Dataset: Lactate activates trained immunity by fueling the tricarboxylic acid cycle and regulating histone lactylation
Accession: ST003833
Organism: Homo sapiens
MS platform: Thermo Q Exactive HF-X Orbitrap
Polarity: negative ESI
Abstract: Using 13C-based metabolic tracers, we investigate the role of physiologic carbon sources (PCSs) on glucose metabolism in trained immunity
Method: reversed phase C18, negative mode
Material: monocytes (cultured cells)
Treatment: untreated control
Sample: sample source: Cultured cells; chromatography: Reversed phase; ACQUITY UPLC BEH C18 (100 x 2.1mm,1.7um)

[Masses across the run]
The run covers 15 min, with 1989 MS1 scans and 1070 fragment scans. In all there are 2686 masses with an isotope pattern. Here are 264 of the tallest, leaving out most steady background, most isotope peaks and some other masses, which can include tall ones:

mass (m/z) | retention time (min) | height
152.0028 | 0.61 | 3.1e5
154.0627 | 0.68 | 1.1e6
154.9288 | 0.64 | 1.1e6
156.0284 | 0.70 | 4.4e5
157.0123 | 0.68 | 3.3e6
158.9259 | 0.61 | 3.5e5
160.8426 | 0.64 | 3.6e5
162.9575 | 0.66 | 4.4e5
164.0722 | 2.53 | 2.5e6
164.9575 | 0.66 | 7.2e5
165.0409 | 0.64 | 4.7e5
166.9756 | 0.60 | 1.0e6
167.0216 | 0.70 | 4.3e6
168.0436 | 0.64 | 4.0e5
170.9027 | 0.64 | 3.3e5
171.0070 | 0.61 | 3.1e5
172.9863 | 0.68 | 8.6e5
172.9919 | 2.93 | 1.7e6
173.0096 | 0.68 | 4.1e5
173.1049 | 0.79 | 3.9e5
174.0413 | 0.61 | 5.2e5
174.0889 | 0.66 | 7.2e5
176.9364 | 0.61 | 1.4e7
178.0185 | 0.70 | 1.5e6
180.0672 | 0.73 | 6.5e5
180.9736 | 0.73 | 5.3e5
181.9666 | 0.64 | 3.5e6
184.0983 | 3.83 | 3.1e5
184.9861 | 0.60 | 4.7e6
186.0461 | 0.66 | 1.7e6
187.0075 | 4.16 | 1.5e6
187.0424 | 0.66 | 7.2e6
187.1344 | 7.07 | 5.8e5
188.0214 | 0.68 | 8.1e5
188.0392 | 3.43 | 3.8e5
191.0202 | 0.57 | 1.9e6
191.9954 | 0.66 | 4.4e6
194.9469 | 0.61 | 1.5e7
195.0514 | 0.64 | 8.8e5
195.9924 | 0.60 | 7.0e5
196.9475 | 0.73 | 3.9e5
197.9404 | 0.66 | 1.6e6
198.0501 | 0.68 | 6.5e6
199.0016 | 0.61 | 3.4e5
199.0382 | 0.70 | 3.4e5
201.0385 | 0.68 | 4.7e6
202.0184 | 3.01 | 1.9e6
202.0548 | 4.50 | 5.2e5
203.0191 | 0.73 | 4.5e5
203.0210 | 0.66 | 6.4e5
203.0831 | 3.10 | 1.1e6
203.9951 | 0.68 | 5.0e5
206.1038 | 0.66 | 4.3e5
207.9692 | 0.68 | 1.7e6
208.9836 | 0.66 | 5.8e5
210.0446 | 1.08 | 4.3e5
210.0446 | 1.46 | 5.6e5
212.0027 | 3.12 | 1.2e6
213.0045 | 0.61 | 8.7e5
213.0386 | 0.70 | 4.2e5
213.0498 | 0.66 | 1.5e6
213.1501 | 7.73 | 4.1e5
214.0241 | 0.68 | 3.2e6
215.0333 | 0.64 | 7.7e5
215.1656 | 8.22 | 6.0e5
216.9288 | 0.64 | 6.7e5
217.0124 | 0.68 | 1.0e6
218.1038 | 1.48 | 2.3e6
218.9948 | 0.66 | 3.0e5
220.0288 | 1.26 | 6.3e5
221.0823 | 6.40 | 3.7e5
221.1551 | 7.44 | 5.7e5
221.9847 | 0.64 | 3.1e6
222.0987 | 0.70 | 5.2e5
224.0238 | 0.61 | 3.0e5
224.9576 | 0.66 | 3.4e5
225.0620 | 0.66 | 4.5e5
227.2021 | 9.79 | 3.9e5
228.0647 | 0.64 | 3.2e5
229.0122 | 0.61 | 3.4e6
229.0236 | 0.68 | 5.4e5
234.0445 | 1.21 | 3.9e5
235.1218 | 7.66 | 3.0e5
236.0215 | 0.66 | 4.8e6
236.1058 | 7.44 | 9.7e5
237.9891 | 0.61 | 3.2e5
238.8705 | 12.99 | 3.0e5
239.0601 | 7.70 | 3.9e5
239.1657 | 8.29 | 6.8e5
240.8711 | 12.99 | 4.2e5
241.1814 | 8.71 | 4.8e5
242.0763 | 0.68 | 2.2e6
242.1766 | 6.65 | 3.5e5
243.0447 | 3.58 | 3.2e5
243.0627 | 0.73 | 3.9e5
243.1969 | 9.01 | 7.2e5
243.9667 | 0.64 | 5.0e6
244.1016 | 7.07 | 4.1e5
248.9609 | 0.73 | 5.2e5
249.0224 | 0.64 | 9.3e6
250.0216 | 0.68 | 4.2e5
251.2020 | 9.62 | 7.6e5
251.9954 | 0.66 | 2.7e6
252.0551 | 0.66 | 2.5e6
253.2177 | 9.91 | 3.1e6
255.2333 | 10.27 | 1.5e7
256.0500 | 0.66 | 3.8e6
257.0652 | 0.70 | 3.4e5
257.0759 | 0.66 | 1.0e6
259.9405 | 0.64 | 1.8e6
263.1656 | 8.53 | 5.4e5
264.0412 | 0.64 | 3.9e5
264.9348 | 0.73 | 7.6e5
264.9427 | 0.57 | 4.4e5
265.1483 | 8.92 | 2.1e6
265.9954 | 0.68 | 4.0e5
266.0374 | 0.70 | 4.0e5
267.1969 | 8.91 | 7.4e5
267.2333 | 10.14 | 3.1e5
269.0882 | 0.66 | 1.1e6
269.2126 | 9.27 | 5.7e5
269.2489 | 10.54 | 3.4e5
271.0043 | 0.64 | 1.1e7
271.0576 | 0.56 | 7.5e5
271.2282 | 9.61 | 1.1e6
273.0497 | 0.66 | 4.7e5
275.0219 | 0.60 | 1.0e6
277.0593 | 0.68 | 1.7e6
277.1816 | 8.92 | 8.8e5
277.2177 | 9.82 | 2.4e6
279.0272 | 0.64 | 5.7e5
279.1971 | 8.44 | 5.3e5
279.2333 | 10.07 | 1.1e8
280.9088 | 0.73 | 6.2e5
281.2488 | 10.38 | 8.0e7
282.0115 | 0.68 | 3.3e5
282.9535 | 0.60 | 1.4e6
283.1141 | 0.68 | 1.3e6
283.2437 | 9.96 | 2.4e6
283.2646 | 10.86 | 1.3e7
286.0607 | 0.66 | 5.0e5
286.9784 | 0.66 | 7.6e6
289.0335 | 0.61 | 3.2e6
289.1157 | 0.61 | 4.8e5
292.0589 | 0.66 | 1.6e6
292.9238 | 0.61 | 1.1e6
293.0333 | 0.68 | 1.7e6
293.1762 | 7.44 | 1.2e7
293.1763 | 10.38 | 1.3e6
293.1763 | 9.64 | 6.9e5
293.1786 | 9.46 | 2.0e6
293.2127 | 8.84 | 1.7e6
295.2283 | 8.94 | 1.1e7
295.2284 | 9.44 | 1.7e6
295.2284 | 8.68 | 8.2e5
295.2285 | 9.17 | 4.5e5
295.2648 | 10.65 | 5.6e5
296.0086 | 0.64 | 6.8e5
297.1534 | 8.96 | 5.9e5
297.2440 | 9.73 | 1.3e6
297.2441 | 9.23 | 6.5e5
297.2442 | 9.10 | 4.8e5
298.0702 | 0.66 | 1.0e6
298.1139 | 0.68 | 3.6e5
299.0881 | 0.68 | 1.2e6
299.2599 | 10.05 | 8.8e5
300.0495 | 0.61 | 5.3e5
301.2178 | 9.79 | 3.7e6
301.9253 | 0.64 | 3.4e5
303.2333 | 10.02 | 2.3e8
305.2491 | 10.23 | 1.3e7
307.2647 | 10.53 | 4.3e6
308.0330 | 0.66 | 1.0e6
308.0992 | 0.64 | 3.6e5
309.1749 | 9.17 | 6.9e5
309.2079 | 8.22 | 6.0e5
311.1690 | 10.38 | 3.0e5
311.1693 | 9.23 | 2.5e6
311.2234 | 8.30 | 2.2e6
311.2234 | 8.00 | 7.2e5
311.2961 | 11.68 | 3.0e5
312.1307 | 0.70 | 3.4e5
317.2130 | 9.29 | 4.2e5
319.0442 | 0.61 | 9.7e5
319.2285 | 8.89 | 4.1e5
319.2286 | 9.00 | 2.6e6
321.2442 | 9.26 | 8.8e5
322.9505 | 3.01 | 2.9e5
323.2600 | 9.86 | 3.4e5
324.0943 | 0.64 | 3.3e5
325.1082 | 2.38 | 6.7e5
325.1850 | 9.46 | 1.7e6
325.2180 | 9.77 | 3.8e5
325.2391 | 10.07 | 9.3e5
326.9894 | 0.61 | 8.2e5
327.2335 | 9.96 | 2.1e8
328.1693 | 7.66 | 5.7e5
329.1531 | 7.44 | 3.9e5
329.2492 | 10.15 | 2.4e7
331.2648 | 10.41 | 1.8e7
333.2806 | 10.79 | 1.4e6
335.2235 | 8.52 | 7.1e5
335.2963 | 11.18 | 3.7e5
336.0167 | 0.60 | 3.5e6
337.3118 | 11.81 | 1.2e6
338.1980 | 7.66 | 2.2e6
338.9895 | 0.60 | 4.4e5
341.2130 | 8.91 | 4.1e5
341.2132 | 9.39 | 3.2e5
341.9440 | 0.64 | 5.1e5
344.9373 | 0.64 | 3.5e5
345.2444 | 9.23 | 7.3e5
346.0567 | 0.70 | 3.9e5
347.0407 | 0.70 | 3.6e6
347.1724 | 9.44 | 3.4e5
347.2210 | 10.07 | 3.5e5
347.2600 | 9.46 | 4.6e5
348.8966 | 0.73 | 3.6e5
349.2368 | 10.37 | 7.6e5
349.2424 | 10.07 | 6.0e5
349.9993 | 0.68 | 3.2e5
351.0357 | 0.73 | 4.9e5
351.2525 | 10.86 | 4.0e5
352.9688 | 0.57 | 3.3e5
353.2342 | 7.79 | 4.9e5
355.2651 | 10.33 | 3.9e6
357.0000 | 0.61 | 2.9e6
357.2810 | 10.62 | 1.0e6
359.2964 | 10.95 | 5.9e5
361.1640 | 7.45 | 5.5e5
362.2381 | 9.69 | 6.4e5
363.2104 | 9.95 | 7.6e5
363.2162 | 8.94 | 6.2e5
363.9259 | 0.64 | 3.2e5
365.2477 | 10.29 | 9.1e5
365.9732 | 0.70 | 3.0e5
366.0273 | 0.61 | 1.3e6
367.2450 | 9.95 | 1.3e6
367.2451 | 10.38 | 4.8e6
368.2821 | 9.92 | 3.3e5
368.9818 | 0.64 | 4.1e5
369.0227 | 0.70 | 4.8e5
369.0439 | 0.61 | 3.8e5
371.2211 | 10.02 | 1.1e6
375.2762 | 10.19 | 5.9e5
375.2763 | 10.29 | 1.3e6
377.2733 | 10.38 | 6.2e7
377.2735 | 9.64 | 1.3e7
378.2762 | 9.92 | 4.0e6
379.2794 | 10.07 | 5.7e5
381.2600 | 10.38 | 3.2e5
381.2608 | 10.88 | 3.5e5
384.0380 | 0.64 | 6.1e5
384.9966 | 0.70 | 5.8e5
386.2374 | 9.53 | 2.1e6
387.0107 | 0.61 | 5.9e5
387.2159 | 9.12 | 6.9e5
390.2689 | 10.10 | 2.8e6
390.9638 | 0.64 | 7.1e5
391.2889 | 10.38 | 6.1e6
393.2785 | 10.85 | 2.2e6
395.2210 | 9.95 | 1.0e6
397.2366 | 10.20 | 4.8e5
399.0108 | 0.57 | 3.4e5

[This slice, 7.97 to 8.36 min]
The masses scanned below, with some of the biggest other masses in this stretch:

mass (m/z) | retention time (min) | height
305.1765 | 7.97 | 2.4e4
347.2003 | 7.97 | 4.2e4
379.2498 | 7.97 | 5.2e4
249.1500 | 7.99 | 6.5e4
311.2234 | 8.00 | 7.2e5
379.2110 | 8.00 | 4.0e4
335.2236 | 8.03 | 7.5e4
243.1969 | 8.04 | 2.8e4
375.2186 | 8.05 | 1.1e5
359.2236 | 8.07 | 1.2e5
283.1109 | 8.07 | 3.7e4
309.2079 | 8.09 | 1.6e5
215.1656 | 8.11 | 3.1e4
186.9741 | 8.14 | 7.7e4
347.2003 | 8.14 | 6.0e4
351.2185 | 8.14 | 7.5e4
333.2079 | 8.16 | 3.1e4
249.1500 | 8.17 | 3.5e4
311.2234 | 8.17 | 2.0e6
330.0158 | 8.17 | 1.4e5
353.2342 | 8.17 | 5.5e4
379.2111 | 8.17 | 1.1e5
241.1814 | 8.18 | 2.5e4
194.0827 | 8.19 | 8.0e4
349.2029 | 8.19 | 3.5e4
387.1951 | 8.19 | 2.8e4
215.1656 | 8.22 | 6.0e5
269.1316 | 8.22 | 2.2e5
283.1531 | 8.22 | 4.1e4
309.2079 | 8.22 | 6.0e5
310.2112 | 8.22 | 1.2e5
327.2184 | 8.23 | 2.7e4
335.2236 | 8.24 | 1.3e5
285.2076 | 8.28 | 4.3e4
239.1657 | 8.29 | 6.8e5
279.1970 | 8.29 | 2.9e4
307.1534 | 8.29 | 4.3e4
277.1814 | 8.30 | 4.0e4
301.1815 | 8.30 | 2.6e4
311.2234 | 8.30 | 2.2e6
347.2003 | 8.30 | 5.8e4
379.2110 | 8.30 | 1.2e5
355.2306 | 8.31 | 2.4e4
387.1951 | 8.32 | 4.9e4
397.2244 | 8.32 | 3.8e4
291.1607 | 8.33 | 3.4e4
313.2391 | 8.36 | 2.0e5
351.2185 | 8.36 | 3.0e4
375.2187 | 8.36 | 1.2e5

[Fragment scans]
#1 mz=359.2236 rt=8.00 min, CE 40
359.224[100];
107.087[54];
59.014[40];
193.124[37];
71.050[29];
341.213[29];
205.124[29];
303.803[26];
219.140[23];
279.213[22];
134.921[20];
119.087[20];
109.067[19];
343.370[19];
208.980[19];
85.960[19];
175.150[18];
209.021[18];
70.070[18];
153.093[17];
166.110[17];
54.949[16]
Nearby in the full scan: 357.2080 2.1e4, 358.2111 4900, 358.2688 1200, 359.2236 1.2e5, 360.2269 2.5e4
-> Composition C22H31O4-; not identified further.
Assigned peaks: 59.014: C2H3O2- | 71.050: C4H7O- | 107.087: C8H11- | 119.087: C9H11- | 153.093: C9H13O2- | 175.150: C13H19- | 193.124: C12H17O2- | 205.124: C13H17O2- | 219.140: C14H19O2- | 279.213: C21H27- | 341.213: C22H29O3- | 359.224: precursor

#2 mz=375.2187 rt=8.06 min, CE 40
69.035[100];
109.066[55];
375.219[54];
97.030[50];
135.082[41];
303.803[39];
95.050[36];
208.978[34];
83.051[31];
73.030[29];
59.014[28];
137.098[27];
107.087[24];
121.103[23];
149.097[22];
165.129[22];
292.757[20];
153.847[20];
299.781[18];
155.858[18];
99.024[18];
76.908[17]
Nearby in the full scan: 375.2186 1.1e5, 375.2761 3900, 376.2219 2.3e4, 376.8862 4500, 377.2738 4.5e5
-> Tentative composition C22H31O5-.
Assigned peaks: 59.014: C2H3O2- | 69.035: C4H5O- | 73.030: C3H5O2- | 83.051: C5H7O- | 95.050: C6H7O- | 97.030: C5H5O2- | 107.087: C8H11- | 109.066: C7H9O- | 121.103: C9H13- | 135.082: C9H11O- | 137.098: C9H13O- | 149.097: C10H13O- | 165.129: C11H17O- | 375.219: precursor

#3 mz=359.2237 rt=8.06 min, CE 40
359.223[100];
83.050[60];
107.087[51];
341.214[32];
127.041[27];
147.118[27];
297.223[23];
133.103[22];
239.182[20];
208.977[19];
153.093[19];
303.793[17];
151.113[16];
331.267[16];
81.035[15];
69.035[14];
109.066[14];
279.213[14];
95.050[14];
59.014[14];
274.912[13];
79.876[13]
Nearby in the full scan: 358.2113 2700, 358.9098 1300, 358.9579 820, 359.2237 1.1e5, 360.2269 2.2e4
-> Ion C22H31O4-, likely [M-H]- of C22H32O4; structure open.
Assigned peaks: 59.014: C2H3O2- | 69.035: C4H5O- | 81.035: C5H5O- | 83.050: C5H7O- | 95.050: C6H7O- | 107.087: C8H11- | 109.066: C7H9O- | 127.041: C6H7O3- | 133.103: C10H13- | 147.118: C11H15- | 151.113: C10H15O- | 153.093: C9H13O2- | 239.182: C18H23- | 279.213: C21H27- | 297.223: C21H29O- | 341.214: C22H29O3- | 359.223: precursor

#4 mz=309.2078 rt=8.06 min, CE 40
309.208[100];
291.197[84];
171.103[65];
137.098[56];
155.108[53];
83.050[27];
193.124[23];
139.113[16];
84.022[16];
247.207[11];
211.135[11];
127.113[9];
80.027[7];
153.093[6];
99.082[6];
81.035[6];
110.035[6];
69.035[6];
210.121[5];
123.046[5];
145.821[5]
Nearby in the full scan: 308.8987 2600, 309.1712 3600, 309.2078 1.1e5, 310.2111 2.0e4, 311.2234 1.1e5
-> Composition C18H29O4-; not identified further.
Assigned peaks: 69.035: C4H5O- | 81.035: C5H5O- | 83.050: C5H7O- | 99.082: C6H11O- | 123.046: C7H7O2- | 127.113: C8H15O- | 137.098: C9H13O- | 139.113: C9H15O- | 153.093: C9H13O2- | 155.108: C9H15O2- | 171.103: C9H15O3- | 193.124: C12H17O2- | 211.135: C12H19O3- | 247.207: C17H27O- | 291.197: C18H27O3- | 309.208: precursor

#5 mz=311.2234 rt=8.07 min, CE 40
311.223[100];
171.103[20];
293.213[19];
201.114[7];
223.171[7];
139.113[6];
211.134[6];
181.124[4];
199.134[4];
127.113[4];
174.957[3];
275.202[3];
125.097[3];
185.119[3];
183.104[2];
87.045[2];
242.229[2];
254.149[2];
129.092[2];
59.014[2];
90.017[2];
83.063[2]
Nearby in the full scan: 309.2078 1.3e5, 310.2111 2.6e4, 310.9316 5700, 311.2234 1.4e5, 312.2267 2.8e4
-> Ion C18H31O4-, likely [M-H]- of C18H32O4; structure open.
Assigned peaks: 59.014: C2H3O2- | 87.045: C4H7O2- | 125.097: C8H13O- | 127.113: C8H15O- | 129.092: C7H13O2- | 139.113: C9H15O- | 171.103: C9H15O3- | 181.124: C11H17O2- | 183.104: C10H15O3- | 185.119: C10H17O3- | 199.134: C11H19O3- | 201.114: C10H17O4- | 211.134: C12H19O3- | 223.171: C14H23O2- | 275.202: C18H27O2- | 293.213: C18H29O3- | 311.223: precursor
Possible structures for C18H32O4 [M-H]- (probability): CCCCCC1OC1CC1OC1CCCCCCCC(=O)O, p=0.18 | other, p=0.82

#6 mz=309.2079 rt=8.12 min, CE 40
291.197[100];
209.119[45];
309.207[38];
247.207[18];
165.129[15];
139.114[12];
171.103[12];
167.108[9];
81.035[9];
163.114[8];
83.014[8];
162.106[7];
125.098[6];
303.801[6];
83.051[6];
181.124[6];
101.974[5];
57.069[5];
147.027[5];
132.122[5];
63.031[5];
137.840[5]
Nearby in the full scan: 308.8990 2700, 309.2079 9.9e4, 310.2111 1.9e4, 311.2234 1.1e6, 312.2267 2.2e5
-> Composition C18H29O4-; not identified further.
Assigned peaks: 81.035: C5H5O- | 83.014: C4H3O2- | 83.051: C5H7O- | 125.098: C8H13O- | 139.114: C9H15O- | 163.114: C11H15O- | 165.129: C11H17O- | 167.108: C10H15O2- | 171.103: C9H15O3- | 181.124: C11H17O2- | 209.119: C12H17O3- | 247.207: C17H27O- | 291.197: C18H27O3- | 309.207: precursor

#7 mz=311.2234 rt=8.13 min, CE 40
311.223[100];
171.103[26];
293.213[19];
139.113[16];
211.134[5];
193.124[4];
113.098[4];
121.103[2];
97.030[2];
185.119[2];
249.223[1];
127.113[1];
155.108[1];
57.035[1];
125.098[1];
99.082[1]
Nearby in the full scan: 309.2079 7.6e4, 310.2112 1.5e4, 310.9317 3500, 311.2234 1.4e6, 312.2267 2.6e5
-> Composition C18H31O4-; not identified further.
Assigned peaks: 57.035: C3H5O- | 97.030: C5H5O2- | 99.082: C6H11O- | 113.098: C7H13O- | 121.103: C9H13- | 125.098: C8H13O- | 127.113: C8H15O- | 139.113: C9H15O- | 155.108: C9H15O2- | 171.103: C9H15O3- | 185.119: C10H17O3- | 193.124: C12H17O2- | 211.134: C12H19O3- | 249.223: C17H29O- | 293.213: C18H29O3- | 311.223: precursor

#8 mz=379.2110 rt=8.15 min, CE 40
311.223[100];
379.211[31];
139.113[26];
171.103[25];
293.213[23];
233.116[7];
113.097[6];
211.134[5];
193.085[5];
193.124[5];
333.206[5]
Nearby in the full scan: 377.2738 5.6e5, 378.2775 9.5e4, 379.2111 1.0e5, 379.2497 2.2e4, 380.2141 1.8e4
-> Appears at about the same time as scan 5, and together they fit one molecule, C18H32O4, as [M-H]- there and [M-H+HCOONa]- here. That would make the ion C19H32NaO6-.
Assigned peaks: 113.097: C7H13O- | 139.113: C9H15O- | 171.103: C9H15O3- | 193.085: C9H14NaO3- | 193.124: C12H17O2- | 211.134: C12H19O3- | 233.116: C12H18NaO3- | 293.213: C18H29O3- | 311.223: C18H31O4- | 333.206: C18H30NaO4- | 379.211: precursor

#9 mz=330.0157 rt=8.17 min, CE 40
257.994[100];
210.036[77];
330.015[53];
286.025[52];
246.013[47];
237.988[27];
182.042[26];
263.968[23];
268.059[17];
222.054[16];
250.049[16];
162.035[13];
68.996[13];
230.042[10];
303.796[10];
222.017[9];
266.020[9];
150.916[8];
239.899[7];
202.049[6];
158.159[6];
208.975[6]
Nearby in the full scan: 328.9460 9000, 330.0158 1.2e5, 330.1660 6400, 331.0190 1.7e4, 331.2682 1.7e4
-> Ion C14H8ClF3NO3-, likely [M-H]- of C14H9ClF3NO3; structure open.
Assigned peaks: 68.996: CF3- | 222.054: C12H7F3N- | 230.042: C13H6F2NO- | 237.988: C11H3ClF2NO- | 246.013: C13H6ClFNO- | 250.049: C13H7F3NO- | 286.025: C13H8ClF3NO- | 330.015: precursor
Possible structures for C14H9ClF3NO3 [M-H]- (probability): 8-hydroxyefavirenz, O=C1Nc2c(O)cc(Cl)cc2C(C#CC2CC2)(C(F)(F)F)O1, p=0.18 | O=C1Nc2cc(O)c(Cl)cc2C(C#CC2CC2)(C(F)(F)F)O1, p=0.16 | other, p=0.66

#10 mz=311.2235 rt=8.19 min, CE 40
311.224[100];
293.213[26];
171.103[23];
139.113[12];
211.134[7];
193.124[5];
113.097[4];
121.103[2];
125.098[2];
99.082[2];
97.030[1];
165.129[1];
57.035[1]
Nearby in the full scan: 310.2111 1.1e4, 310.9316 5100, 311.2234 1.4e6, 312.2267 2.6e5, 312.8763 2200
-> Composition C18H31O4-; not identified further.
Assigned peaks: 57.035: C3H5O- | 97.030: C5H5O2- | 99.082: C6H11O- | 113.097: C7H13O- | 121.103: C9H13- | 125.098: C8H13O- | 139.113: C9H15O- | 165.129: C11H17O- | 171.103: C9H15O3- | 193.124: C12H17O2- | 211.134: C12H19O3- | 293.213: C18H29O3- | 311.224: precursor

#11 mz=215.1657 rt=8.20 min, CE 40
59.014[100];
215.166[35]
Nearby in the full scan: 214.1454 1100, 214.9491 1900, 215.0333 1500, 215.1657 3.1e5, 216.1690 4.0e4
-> Ion C12H23O3-, likely [M-H]- of C12H24O3; structure open.
Assigned peaks: 59.014: C2H3O2- | 215.166: precursor
Possible structures for C12H24O3 [M-H]- (probability): 3-hydroxylauric acid, CCCCCCCCCC(O)CC(=O)O, p=0.48 | other, p=0.52

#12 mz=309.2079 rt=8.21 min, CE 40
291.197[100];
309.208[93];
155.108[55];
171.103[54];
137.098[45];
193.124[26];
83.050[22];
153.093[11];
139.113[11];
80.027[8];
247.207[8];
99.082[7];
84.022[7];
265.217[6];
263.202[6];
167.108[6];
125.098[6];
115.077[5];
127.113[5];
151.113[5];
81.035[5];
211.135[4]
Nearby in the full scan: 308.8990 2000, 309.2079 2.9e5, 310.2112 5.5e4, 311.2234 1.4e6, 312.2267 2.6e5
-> Composition C18H29O4-; not identified further.
Assigned peaks: 81.035: C5H5O- | 83.050: C5H7O- | 99.082: C6H11O- | 115.077: C6H11O2- | 125.098: C8H13O- | 127.113: C8H15O- | 137.098: C9H13O- | 139.113: C9H15O- | 151.113: C10H15O- | 153.093: C9H13O2- | 155.108: C9H15O2- | 167.108: C10H15O2- | 171.103: C9H15O3- | 193.124: C12H17O2- | 211.135: C12H19O3- | 247.207: C17H27O- | 263.202: C17H27O2- | 265.217: C17H29O2- | 291.197: C18H27O3- | 309.208: precursor

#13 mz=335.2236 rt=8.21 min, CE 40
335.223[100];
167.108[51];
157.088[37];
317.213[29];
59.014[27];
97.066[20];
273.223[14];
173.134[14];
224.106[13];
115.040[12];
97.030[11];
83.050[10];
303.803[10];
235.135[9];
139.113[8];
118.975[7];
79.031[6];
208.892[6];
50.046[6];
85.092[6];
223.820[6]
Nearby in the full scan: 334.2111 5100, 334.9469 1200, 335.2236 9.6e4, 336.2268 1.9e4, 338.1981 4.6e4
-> Composition C20H31O4-; not identified further.
Assigned peaks: 59.014: C2H3O2- | 83.050: C5H7O- | 97.030: C5H5O2- | 97.066: C6H9O- | 115.040: C5H7O3- | 139.113: C9H15O- | 157.088: C8H13O3- | 167.108: C10H15O2- | 173.134: C13H17- | 224.106: C12H16O4-• | 235.135: C14H19O3- | 273.223: C19H29O- | 317.213: C20H29O3- | 335.223: precursor

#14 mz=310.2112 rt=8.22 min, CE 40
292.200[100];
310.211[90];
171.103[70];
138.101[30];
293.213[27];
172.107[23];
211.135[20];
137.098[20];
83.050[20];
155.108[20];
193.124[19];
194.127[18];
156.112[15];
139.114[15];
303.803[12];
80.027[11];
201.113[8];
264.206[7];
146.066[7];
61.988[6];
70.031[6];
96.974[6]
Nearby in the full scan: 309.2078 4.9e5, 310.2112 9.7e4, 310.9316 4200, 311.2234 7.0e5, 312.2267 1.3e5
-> Composition C18H29O4-; not identified further. What was isolated is the M+1 isotope of that ion.

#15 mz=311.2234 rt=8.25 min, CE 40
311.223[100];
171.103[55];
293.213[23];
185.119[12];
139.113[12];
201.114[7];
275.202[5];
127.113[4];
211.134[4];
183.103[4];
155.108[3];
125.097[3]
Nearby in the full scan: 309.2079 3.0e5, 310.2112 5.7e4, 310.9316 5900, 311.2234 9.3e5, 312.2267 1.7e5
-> Composition C18H31O4-; not identified further.
Assigned peaks: 125.097: C8H13O- | 127.113: C8H15O- | 139.113: C9H15O- | 155.108: C9H15O2- | 171.103: C9H15O3- | 183.103: C10H15O3- | 185.119: C10H17O3- | 201.114: C10H17O4- | 211.134: C12H19O3- | 275.202: C18H27O2- | 293.213: C18H29O3- | 311.223: precursor

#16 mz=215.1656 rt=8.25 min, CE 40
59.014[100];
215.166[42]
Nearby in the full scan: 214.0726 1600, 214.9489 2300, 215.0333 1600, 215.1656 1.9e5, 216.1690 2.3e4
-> Tentatively 3-hydroxylauric acid, CCCCCCCCCC(O)CC(=O)O or a related isomer (C12H24O3, [M-H]-).
Assigned peaks: 59.014: C2H3O2- | 215.166: precursor

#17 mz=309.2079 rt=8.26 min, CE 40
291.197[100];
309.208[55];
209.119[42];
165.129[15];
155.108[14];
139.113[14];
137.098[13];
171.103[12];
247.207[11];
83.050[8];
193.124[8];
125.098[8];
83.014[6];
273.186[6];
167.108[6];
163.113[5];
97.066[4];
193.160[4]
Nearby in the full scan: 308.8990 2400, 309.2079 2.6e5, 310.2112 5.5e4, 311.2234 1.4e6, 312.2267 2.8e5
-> Composition C18H29O4-; not identified further.
Assigned peaks: 83.014: C4H3O2- | 83.050: C5H7O- | 97.066: C6H9O- | 125.098: C8H13O- | 137.098: C9H13O- | 139.113: C9H15O- | 155.108: C9H15O2- | 163.113: C11H15O- | 165.129: C11H17O- | 167.108: C10H15O2- | 171.103: C9H15O3- | 193.124: C12H17O2- | 193.160: C13H21O- | 209.119: C12H17O3- | 247.207: C17H27O- | 273.186: C18H25O2- | 291.197: C18H27O3- | 309.208: precursor

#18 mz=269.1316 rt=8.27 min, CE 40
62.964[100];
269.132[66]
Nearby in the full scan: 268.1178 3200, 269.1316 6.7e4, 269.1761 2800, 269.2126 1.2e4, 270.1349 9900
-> Tentative composition C14H22O3P-.

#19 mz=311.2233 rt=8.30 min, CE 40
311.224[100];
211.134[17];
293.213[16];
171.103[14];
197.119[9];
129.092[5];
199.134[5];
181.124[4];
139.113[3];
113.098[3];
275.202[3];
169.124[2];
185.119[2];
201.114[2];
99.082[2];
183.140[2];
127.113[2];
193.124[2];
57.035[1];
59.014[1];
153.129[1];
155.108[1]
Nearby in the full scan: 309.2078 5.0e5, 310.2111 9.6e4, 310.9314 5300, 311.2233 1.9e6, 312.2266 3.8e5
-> Composition C18H31O4-; not identified further.
Assigned peaks: 57.035: C3H5O- | 59.014: C2H3O2- | 99.082: C6H11O- | 113.098: C7H13O- | 127.113: C8H15O- | 129.092: C7H13O2- | 139.113: C9H15O- | 153.129: C10H17O- | 155.108: C9H15O2- | 169.124: C10H17O2- | 171.103: C9H15O3- | 181.124: C11H17O2- | 183.140: C11H19O2- | 185.119: C10H17O3- | 193.124: C12H17O2- | 197.119: C11H17O3- | 199.134: C11H19O3- | 201.114: C10H17O4- | 211.134: C12H19O3- | 275.202: C18H27O2- | 293.213: C18H29O3- | 311.224: precursor

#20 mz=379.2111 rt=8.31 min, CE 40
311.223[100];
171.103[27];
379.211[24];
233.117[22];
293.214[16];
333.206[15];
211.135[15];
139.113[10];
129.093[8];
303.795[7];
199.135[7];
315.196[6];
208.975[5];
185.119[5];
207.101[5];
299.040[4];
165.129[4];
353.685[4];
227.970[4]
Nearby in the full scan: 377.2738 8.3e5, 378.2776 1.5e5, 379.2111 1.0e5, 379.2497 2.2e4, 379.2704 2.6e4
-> Elutes with scan 15, and the two masses fit one molecule, C18H32O4, as [M-H]- there and [M-H+HCOONa]- here. So this ion is probably C19H32NaO6-.
Assigned peaks: 129.093: C7H13O2- | 139.113: C9H15O- | 165.129: C11H17O- | 171.103: C9H15O3- | 185.119: C10H17O3- | 199.135: C11H19O3- | 207.101: C10H16NaO3- | 211.135: C12H19O3- | 233.117: C12H18NaO3- | 293.214: C18H29O3- | 311.223: C18H31O4- | 333.206: C18H30NaO4- | 379.211: precursor

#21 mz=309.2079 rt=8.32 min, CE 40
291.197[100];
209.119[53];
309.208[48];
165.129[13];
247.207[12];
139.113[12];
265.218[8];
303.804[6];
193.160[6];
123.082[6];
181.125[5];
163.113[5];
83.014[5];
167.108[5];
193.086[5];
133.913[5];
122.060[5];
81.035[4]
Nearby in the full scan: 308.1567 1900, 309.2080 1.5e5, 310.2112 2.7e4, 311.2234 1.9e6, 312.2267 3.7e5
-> Composition C18H29O4-; not identified further. Class: Fatty Acyls.
Assigned peaks: 81.035: C5H5O- | 83.014: C4H3O2- | 123.082: C8H11O- | 139.113: C9H15O- | 163.113: C11H15O- | 165.129: C11H17O- | 167.108: C10H15O2- | 181.125: C11H17O2- | 193.160: C13H21O- | 209.119: C12H17O3- | 247.207: C17H27O- | 265.218: C17H29O2- | 291.197: C18H27O3- | 309.208: precursor

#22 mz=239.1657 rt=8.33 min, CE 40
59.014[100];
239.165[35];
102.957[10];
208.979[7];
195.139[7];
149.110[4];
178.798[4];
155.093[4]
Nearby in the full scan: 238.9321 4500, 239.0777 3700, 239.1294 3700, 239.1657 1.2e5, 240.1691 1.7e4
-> Tentatively the lipid FA 14:2;O (C14H24O3, [M-H]-). This scan alone may not settle the call.
Assigned peaks: 59.014: C2H3O2- | 195.139: C12H19O2- | 239.165: precursor

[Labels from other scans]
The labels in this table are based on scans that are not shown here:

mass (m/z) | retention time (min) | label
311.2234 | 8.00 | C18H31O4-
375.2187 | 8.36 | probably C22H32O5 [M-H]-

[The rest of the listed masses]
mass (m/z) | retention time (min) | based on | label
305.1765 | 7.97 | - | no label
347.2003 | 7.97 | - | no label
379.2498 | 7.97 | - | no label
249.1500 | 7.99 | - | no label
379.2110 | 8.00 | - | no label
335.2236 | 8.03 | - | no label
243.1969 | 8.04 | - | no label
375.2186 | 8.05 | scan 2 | tentatively C22H31O5-
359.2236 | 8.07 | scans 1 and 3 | probably C22H32O4 [M-H]-
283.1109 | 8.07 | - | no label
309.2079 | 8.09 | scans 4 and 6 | C18H29O4-
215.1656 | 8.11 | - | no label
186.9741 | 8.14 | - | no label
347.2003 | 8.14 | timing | probably [M+Cl]- of the molecule that gives 311.2234 (C18H32O4)
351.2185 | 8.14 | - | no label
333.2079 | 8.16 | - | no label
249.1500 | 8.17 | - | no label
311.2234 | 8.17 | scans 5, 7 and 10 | probably C18H32O4 [M-H]-
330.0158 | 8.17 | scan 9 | probably C14H9ClF3NO3 [M-H]-
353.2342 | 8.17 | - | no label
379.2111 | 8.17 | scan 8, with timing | probably [M-H+HCOONa]- of the molecule that gives 311.2234 (C18H32O4)
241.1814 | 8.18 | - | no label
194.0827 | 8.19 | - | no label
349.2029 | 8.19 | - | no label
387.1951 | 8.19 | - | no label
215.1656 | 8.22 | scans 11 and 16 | tentatively 3-hydroxylauric acid or an isomer, C12H24O3 [M-H]-
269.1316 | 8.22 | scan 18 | tentatively C14H22O3P-
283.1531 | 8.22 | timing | probably [M-H+HCOONa]- of the molecule that gives 215.1656 (tentatively 3-hydroxylauric acid or an isomer)
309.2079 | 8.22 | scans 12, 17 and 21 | C18H29O4-
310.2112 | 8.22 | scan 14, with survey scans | probably an isotope peak of 309.2079
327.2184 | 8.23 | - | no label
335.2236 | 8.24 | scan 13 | C20H31O4-
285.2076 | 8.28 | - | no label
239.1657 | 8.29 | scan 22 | tentatively FA 14:2;O, C14H24O3 [M-H]-
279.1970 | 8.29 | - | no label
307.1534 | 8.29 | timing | probably [M-H+HCOONa]- of the molecule that gives 239.1657 (tentatively FA 14:2;O)
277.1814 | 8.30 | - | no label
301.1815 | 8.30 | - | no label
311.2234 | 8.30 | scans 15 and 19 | C18H31O4-, which with 347.2003 and 379.2110 fits [M-H]- of C18H32O4
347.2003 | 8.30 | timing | probably [M+Cl]- of the molecule that gives 311.2234 (C18H32O4)
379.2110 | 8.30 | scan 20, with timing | probably [M-H+HCOONa]- of the molecule that gives 311.2234 (C18H32O4)
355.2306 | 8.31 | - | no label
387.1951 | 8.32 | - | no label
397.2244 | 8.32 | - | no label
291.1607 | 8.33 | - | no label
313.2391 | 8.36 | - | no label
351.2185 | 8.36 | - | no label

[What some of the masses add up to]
- At 8.17 min, 3 masses probably come from one molecule, C18H32O4: 311.2234 [M-H]-, 347.2003 [M+Cl]- and 379.2111 [M-H+HCOONa]-.
- At 8.22 min, 2 masses probably come from one molecule, tentatively 3-hydroxylauric acid or an isomer (C12H24O3): 215.1656 [M-H]- and 283.1531 [M-H+HCOONa]-.
- At 8.29 min, 2 masses probably come from one molecule, tentatively FA 14:2;O (C14H24O3): 239.1657 [M-H]- and 307.1534 [M-H+HCOONa]-.
- At 8.30 min, 3 masses probably come from one molecule, C18H32O4: 311.2234 [M-H]-, 347.2003 [M+Cl]- and 379.2110 [M-H+HCOONa]-.